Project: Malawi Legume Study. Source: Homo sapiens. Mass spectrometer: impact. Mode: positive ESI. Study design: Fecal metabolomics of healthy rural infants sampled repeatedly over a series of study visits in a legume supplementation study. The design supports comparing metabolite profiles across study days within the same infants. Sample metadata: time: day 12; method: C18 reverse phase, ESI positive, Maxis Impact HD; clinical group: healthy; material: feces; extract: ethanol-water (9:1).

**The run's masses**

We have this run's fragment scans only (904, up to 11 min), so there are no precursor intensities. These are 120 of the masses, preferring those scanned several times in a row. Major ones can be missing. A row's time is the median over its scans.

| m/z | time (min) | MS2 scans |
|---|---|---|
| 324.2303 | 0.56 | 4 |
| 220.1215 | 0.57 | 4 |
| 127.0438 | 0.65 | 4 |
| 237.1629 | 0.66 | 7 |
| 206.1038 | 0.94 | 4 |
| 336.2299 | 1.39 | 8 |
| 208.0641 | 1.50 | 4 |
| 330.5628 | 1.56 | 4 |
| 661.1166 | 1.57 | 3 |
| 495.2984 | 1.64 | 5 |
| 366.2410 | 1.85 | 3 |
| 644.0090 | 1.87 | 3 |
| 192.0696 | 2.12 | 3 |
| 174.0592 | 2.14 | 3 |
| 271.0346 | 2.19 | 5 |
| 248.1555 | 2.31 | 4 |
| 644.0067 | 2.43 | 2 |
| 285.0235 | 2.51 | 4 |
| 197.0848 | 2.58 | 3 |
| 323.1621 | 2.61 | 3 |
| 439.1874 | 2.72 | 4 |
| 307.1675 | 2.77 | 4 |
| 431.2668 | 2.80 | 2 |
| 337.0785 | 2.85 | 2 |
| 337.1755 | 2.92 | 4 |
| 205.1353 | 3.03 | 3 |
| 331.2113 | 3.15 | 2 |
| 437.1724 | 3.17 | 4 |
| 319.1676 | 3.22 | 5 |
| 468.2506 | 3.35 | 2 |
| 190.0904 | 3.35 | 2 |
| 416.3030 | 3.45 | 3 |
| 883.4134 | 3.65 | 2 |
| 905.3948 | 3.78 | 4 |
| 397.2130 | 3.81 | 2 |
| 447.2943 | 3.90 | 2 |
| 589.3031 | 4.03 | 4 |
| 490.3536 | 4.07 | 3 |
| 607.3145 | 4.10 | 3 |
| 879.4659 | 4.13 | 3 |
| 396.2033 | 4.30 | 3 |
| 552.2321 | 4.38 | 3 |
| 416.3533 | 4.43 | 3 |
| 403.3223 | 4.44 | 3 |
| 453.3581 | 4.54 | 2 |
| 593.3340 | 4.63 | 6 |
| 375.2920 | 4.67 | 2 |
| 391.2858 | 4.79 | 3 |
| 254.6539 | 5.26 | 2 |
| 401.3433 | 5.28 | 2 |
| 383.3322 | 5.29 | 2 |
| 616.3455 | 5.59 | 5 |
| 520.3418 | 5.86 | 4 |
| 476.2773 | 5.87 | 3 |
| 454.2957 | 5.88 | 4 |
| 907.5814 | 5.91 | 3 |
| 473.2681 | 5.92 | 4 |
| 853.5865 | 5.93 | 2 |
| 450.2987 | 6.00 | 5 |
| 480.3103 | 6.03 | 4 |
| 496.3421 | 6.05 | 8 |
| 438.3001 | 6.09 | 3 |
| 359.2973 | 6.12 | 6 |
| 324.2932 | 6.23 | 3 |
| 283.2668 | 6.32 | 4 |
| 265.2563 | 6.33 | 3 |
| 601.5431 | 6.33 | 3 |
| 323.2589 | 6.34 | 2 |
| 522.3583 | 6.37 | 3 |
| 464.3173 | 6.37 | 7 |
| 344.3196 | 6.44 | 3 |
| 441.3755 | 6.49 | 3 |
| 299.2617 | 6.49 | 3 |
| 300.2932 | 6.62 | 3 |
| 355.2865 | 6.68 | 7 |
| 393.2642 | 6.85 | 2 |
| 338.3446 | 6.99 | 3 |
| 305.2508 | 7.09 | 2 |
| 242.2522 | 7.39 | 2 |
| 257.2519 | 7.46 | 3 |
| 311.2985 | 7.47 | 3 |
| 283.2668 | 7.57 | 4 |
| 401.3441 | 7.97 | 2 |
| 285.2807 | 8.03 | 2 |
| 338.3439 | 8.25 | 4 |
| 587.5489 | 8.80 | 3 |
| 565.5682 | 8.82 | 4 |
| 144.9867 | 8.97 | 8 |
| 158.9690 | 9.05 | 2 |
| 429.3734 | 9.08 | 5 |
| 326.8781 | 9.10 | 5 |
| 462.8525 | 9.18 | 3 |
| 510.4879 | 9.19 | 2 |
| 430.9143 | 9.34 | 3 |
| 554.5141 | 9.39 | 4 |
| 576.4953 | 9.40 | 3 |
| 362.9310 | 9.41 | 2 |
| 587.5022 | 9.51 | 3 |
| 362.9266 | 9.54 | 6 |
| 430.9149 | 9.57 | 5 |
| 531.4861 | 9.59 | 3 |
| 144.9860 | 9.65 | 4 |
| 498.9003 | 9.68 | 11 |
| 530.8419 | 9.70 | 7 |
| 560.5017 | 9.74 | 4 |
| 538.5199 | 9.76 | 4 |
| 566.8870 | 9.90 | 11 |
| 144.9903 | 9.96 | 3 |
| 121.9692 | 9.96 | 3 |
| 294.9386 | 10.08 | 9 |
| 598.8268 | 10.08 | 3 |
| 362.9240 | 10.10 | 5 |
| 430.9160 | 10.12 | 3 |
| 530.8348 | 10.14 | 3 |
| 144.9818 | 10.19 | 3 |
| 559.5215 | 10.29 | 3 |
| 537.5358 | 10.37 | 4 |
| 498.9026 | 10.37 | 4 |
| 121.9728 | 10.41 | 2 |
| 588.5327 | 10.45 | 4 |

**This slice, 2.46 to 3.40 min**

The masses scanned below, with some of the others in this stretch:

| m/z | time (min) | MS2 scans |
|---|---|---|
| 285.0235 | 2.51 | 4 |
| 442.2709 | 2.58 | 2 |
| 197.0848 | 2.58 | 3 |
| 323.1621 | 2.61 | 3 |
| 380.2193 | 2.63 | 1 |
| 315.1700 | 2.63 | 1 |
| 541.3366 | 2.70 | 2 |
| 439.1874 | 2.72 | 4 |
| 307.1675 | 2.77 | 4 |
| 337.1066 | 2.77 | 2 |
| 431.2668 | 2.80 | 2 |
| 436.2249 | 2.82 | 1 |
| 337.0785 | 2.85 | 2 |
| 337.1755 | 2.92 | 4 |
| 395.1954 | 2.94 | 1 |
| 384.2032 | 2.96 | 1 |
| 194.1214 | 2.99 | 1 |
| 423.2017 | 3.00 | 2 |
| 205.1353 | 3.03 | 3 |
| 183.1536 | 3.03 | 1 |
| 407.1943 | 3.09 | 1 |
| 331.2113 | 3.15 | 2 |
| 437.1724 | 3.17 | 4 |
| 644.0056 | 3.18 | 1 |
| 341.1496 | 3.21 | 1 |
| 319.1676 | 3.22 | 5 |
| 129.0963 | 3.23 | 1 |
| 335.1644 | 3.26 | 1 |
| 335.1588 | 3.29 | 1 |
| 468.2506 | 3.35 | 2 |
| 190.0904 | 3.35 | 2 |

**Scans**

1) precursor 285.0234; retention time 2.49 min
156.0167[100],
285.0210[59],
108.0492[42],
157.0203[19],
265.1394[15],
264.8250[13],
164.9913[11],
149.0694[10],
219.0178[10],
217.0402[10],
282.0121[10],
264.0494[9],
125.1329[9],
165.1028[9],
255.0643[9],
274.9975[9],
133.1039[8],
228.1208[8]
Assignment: The ion is C10H10ClN4O2S+. This scan alone may not settle the call. Much of the strong signal is not assigned to this ion.

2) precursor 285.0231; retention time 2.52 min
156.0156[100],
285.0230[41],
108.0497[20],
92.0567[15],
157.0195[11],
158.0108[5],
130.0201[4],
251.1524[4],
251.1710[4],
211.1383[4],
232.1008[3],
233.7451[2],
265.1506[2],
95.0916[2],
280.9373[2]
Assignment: The ion is C10H10ClN4O2S+. This scan alone may not settle the call. Much of the strong signal is not assigned to this ion.

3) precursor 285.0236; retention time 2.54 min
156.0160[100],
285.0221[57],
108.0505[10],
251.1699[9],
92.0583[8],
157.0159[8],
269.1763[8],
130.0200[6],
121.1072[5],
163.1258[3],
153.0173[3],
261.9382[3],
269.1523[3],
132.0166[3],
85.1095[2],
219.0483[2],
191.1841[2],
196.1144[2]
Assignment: The ion is C10H10ClN4O2S+. This scan alone may not settle the call. Much of the strong signal is not assigned to this ion.

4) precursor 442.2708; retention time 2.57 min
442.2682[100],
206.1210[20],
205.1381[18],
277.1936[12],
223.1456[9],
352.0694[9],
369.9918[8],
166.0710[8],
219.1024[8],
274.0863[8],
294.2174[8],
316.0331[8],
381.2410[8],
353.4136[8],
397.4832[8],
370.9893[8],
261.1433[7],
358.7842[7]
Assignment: Best ion formula, uncertain: C25H36N3O4+. This scan alone may not settle the call.

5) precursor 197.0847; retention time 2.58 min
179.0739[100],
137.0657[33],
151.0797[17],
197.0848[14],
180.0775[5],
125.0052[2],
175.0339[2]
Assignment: Losses from the precursor: H2O to 179.0739, CH2O2 to 151.0797. No confident formula. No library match.

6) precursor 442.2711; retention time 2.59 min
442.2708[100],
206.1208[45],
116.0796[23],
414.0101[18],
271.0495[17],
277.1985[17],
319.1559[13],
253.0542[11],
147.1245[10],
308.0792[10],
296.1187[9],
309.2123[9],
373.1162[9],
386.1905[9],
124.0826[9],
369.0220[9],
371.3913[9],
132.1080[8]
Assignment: Best ion formula, uncertain: C25H36N3O4+. This scan alone may not settle the call.

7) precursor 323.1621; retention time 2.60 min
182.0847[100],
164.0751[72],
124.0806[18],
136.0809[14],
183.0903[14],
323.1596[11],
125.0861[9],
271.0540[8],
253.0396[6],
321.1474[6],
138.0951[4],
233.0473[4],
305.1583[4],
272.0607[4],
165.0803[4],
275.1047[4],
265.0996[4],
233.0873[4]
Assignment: Best ion formula, uncertain: C16H23N2O5+. This scan alone may not settle the call. Much of the strong signal is not assigned to this ion.

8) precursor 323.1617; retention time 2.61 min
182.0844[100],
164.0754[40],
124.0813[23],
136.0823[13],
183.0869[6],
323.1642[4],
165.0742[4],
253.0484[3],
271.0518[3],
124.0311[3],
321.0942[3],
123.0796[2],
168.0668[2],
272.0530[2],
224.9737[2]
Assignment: Best ion formula, uncertain: C16H23N2O5+. This scan alone may not settle the call. Much of the strong signal is not assigned to this ion.

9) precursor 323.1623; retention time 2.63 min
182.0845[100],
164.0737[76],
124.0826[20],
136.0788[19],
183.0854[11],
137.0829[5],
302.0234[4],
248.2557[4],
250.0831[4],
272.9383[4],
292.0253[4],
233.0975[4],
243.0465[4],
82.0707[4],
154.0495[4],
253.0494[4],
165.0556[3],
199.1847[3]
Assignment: Best ion formula, uncertain: C16H23N2O5+. This scan alone may not settle the call. Much of the strong signal is not assigned to this ion.

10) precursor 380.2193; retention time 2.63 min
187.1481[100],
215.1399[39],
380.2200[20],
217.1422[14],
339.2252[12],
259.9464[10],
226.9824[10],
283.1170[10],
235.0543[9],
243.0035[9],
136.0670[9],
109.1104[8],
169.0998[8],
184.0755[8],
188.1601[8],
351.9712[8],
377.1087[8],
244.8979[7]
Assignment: C19H30N3O5+; most likely C19H29N3O5 as [M+H]+. No structure assigned. This scan alone may not settle the call. Confidence 0.77.
Chance of each structure for C19H29N3O5 [M+H]+: 0.14 Thr-Ile-Phe, CCC(C)C(NC(=O)C(N)C(C)O)C(=O)NC(Cc1ccccc1)C(=O)O; 0.06 Thr-Leu-Phe, CC(C)CC(NC(=O)C(N)C(C)O)C(=O)NC(Cc1ccccc1)C(=O)O; 0.03 Ile-Thr-Phe, CCC(C)C(N)C(=O)NC(C(=O)NC(Cc1ccccc1)C(=O)O)C(C)O; 0.77 other
Peak formulas, by exact mass: 184.0755 C12H10NO+; 187.1481 C14H19+; 215.1399 C10H19N2O3+; 380.2200 C19H30N3O5+ (precursor)

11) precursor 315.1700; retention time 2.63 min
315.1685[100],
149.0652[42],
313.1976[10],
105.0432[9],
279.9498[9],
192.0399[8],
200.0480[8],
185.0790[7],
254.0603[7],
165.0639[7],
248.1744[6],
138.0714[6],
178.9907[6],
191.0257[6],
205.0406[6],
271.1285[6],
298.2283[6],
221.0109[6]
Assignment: Best ion formula, uncertain: C18H23N2O3+.

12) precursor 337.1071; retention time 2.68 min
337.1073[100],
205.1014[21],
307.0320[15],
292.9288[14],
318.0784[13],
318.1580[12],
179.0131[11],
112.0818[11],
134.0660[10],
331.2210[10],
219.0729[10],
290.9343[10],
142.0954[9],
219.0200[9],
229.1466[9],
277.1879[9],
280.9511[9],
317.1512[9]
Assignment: Best ion formula, uncertain: C18H18NaO5+. Another ion of the same compound would help confirm this.

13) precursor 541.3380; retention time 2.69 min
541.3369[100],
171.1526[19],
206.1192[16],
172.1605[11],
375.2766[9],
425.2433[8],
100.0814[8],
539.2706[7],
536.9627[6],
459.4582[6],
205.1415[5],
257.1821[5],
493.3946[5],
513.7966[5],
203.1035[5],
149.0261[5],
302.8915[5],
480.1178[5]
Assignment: Best ion formula, uncertain: C30H45N4O5+. This scan alone may not settle the call.

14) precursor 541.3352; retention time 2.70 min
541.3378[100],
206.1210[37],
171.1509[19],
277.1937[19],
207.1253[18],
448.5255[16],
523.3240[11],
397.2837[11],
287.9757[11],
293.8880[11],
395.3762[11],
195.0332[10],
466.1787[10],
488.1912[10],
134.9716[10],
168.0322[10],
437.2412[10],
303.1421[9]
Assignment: Best ion formula, uncertain: C30H45N4O5+. This scan alone may not settle the call.

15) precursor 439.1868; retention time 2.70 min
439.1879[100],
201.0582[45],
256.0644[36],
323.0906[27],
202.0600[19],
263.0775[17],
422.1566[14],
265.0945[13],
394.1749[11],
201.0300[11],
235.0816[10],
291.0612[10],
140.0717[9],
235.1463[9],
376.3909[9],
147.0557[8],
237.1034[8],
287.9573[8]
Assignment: The ion is C24H27N2O6+. This scan alone may not settle the call. Confidence 0.93.
Peak formulas, by exact mass: 140.0717 C7H10NO2+; 147.0557 C8H7N2O+; 237.1034 C15H13N2O+; 291.0612 C13H11N2O6+; 323.0906 C19H15O5+; 422.1566 C24H24NO6+ (loss of NH3); 439.1879 C24H27N2O6+ (precursor)

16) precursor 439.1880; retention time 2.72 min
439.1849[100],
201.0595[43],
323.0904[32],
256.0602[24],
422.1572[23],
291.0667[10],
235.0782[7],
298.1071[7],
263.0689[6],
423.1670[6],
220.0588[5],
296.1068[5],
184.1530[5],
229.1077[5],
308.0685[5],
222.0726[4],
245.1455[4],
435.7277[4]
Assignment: The ion is C24H27N2O6+. This scan alone may not settle the call. Confidence 0.93.
Peak formulas, by exact mass: 220.0588 C11H10NO4+; 229.1077 C11H17O5+; 256.0602 C14H10NO4+; 263.0689 C17H11O3+; 291.0667 C18H11O4+; 296.1068 C21H14NO+; 298.1071 C17H16NO4+; 323.0904 C19H15O5+; 422.1572 C24H24NO6+ (loss of NH3); 439.1849 C24H27N2O6+ (precursor)

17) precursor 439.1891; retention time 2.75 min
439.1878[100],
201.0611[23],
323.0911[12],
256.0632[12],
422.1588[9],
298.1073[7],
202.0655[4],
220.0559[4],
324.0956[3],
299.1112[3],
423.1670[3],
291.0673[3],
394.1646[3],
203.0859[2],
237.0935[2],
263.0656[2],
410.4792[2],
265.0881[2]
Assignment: The ion is C24H27N2O6+.

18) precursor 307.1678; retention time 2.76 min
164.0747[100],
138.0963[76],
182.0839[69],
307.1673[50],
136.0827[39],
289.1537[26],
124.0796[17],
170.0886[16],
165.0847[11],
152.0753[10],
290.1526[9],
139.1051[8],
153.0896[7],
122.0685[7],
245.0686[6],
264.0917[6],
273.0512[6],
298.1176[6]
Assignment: Best ion formula, uncertain: C16H23N2O4+. This scan alone may not settle the call. Much of the strong signal is not assigned to this ion.

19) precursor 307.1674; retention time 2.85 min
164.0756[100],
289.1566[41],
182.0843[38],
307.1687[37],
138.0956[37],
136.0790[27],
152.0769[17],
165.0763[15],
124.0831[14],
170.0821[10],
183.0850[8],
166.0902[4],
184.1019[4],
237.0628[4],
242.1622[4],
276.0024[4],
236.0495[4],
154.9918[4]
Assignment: Best ion formula, uncertain: C16H23N2O4+. This scan alone may not settle the call. Much of the strong signal is not assigned to this ion.

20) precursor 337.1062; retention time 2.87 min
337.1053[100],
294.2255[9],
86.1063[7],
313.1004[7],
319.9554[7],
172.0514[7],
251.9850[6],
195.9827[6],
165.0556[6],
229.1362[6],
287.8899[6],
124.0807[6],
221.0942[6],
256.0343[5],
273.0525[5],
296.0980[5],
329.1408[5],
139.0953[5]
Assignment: Best ion formula, uncertain: C18H18NaO5+. Another ion of the same compound would help confirm this.

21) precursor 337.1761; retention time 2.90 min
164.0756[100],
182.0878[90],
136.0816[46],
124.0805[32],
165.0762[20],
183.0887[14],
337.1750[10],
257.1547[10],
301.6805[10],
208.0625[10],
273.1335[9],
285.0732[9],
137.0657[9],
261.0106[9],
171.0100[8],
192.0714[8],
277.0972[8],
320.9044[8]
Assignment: Best ion formula, uncertain: C17H25N2O5+. This scan alone may not settle the call. Much of the strong signal is not assigned to this ion.

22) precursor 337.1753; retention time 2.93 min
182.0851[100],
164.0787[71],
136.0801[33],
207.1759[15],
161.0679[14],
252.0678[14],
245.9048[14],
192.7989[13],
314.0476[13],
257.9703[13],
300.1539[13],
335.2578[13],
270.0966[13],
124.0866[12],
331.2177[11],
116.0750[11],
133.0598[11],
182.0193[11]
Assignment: C17H25N2O5+; most likely C17H24N2O5 as [M+H]+. No structure assigned. This scan alone may not settle the call. Confidence 0.72.
Peak formulas, by exact mass: 133.0598 C4H9N2O3+; 207.1759 C14H23O+

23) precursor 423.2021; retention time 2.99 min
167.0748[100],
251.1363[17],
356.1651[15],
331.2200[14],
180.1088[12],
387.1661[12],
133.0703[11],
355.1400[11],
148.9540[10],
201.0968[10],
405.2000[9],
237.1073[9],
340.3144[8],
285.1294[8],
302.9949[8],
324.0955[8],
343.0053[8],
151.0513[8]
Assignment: Best ion formula, uncertain: C22H31O8+. This scan alone may not settle the call.

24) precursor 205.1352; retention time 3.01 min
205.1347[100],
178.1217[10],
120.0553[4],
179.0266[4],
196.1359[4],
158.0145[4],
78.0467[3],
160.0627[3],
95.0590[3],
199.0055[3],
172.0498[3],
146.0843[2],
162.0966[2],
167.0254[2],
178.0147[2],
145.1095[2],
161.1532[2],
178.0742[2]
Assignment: Best ion formula, uncertain: C12H17N2O+. This scan alone may not settle the call.

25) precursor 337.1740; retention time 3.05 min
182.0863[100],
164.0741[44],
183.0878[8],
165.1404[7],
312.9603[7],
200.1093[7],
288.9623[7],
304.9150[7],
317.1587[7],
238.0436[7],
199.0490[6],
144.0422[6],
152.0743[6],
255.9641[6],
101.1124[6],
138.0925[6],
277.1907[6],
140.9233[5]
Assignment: Best ion formula, uncertain: C17H25N2O5+. This scan alone may not settle the call. Much of the strong signal is not assigned to this ion.

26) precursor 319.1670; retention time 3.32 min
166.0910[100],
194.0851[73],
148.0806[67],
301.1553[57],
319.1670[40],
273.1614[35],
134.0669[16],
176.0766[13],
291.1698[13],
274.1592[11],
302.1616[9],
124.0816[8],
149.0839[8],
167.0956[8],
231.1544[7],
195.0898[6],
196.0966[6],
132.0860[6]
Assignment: The ion is C17H23N2O4+. This scan alone may not settle the call. Much of the strong signal is not assigned to this ion.

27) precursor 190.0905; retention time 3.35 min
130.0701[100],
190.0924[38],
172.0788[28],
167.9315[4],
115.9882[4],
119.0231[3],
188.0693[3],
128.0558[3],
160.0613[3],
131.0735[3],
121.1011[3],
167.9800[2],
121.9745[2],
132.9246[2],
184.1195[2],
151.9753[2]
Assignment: Best ion formula, uncertain: C8H16NO2S+. This scan alone may not settle the call. Much of the strong signal is not assigned to this ion.

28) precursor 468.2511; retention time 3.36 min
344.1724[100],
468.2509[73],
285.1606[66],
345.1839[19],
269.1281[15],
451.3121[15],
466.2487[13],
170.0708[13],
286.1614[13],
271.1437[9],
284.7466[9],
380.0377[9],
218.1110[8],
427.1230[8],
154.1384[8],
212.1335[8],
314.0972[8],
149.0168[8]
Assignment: Candidate ion formulas, none certain: C24H39NO6P+, score 0.16. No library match.

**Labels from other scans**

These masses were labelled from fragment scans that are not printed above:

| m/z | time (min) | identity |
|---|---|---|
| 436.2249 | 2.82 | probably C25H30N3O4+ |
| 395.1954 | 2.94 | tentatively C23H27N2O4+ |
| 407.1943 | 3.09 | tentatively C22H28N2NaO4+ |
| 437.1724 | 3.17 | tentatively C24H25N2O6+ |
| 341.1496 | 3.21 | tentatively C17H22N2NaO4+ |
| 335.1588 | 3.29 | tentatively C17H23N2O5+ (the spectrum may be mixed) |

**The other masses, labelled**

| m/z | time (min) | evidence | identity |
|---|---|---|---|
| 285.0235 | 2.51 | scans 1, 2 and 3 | probably C10H10ClN4O2S+ (the spectrum may be mixed) |
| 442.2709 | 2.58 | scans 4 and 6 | tentatively C25H36N3O4+ |
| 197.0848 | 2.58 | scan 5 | unknown |
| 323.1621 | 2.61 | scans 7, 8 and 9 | tentatively C16H23N2O5+ (the spectrum may be mixed) |
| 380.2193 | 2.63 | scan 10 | probably C19H29N3O5 [M+H]+ |
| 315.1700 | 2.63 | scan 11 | tentatively C18H23N2O3+ |
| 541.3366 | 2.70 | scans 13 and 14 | tentatively C30H45N4O5+ |
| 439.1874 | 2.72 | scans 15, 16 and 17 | probably C24H27N2O6+ |
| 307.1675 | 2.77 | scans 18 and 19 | tentatively C16H23N2O4+ (the spectrum may be mixed) |
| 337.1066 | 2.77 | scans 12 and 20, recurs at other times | tentatively C18H18NaO5+ (perhaps background, or a peak's tail) |
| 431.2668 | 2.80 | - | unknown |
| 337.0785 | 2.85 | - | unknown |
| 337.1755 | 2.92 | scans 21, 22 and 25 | probably C17H24N2O5 [M+H]+ |
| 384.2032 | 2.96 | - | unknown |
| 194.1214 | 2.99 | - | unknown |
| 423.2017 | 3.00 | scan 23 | tentatively C22H31O8+ |
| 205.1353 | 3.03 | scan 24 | tentatively C12H17N2O+ |
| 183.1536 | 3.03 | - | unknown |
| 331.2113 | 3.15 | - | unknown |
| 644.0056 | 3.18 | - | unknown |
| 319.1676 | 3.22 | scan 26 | probably C17H23N2O4+ (the spectrum may be mixed) |
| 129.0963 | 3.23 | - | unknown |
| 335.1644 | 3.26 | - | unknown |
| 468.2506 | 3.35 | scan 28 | unknown |
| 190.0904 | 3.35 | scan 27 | tentatively C8H16NO2S+ (the spectrum may be mixed) |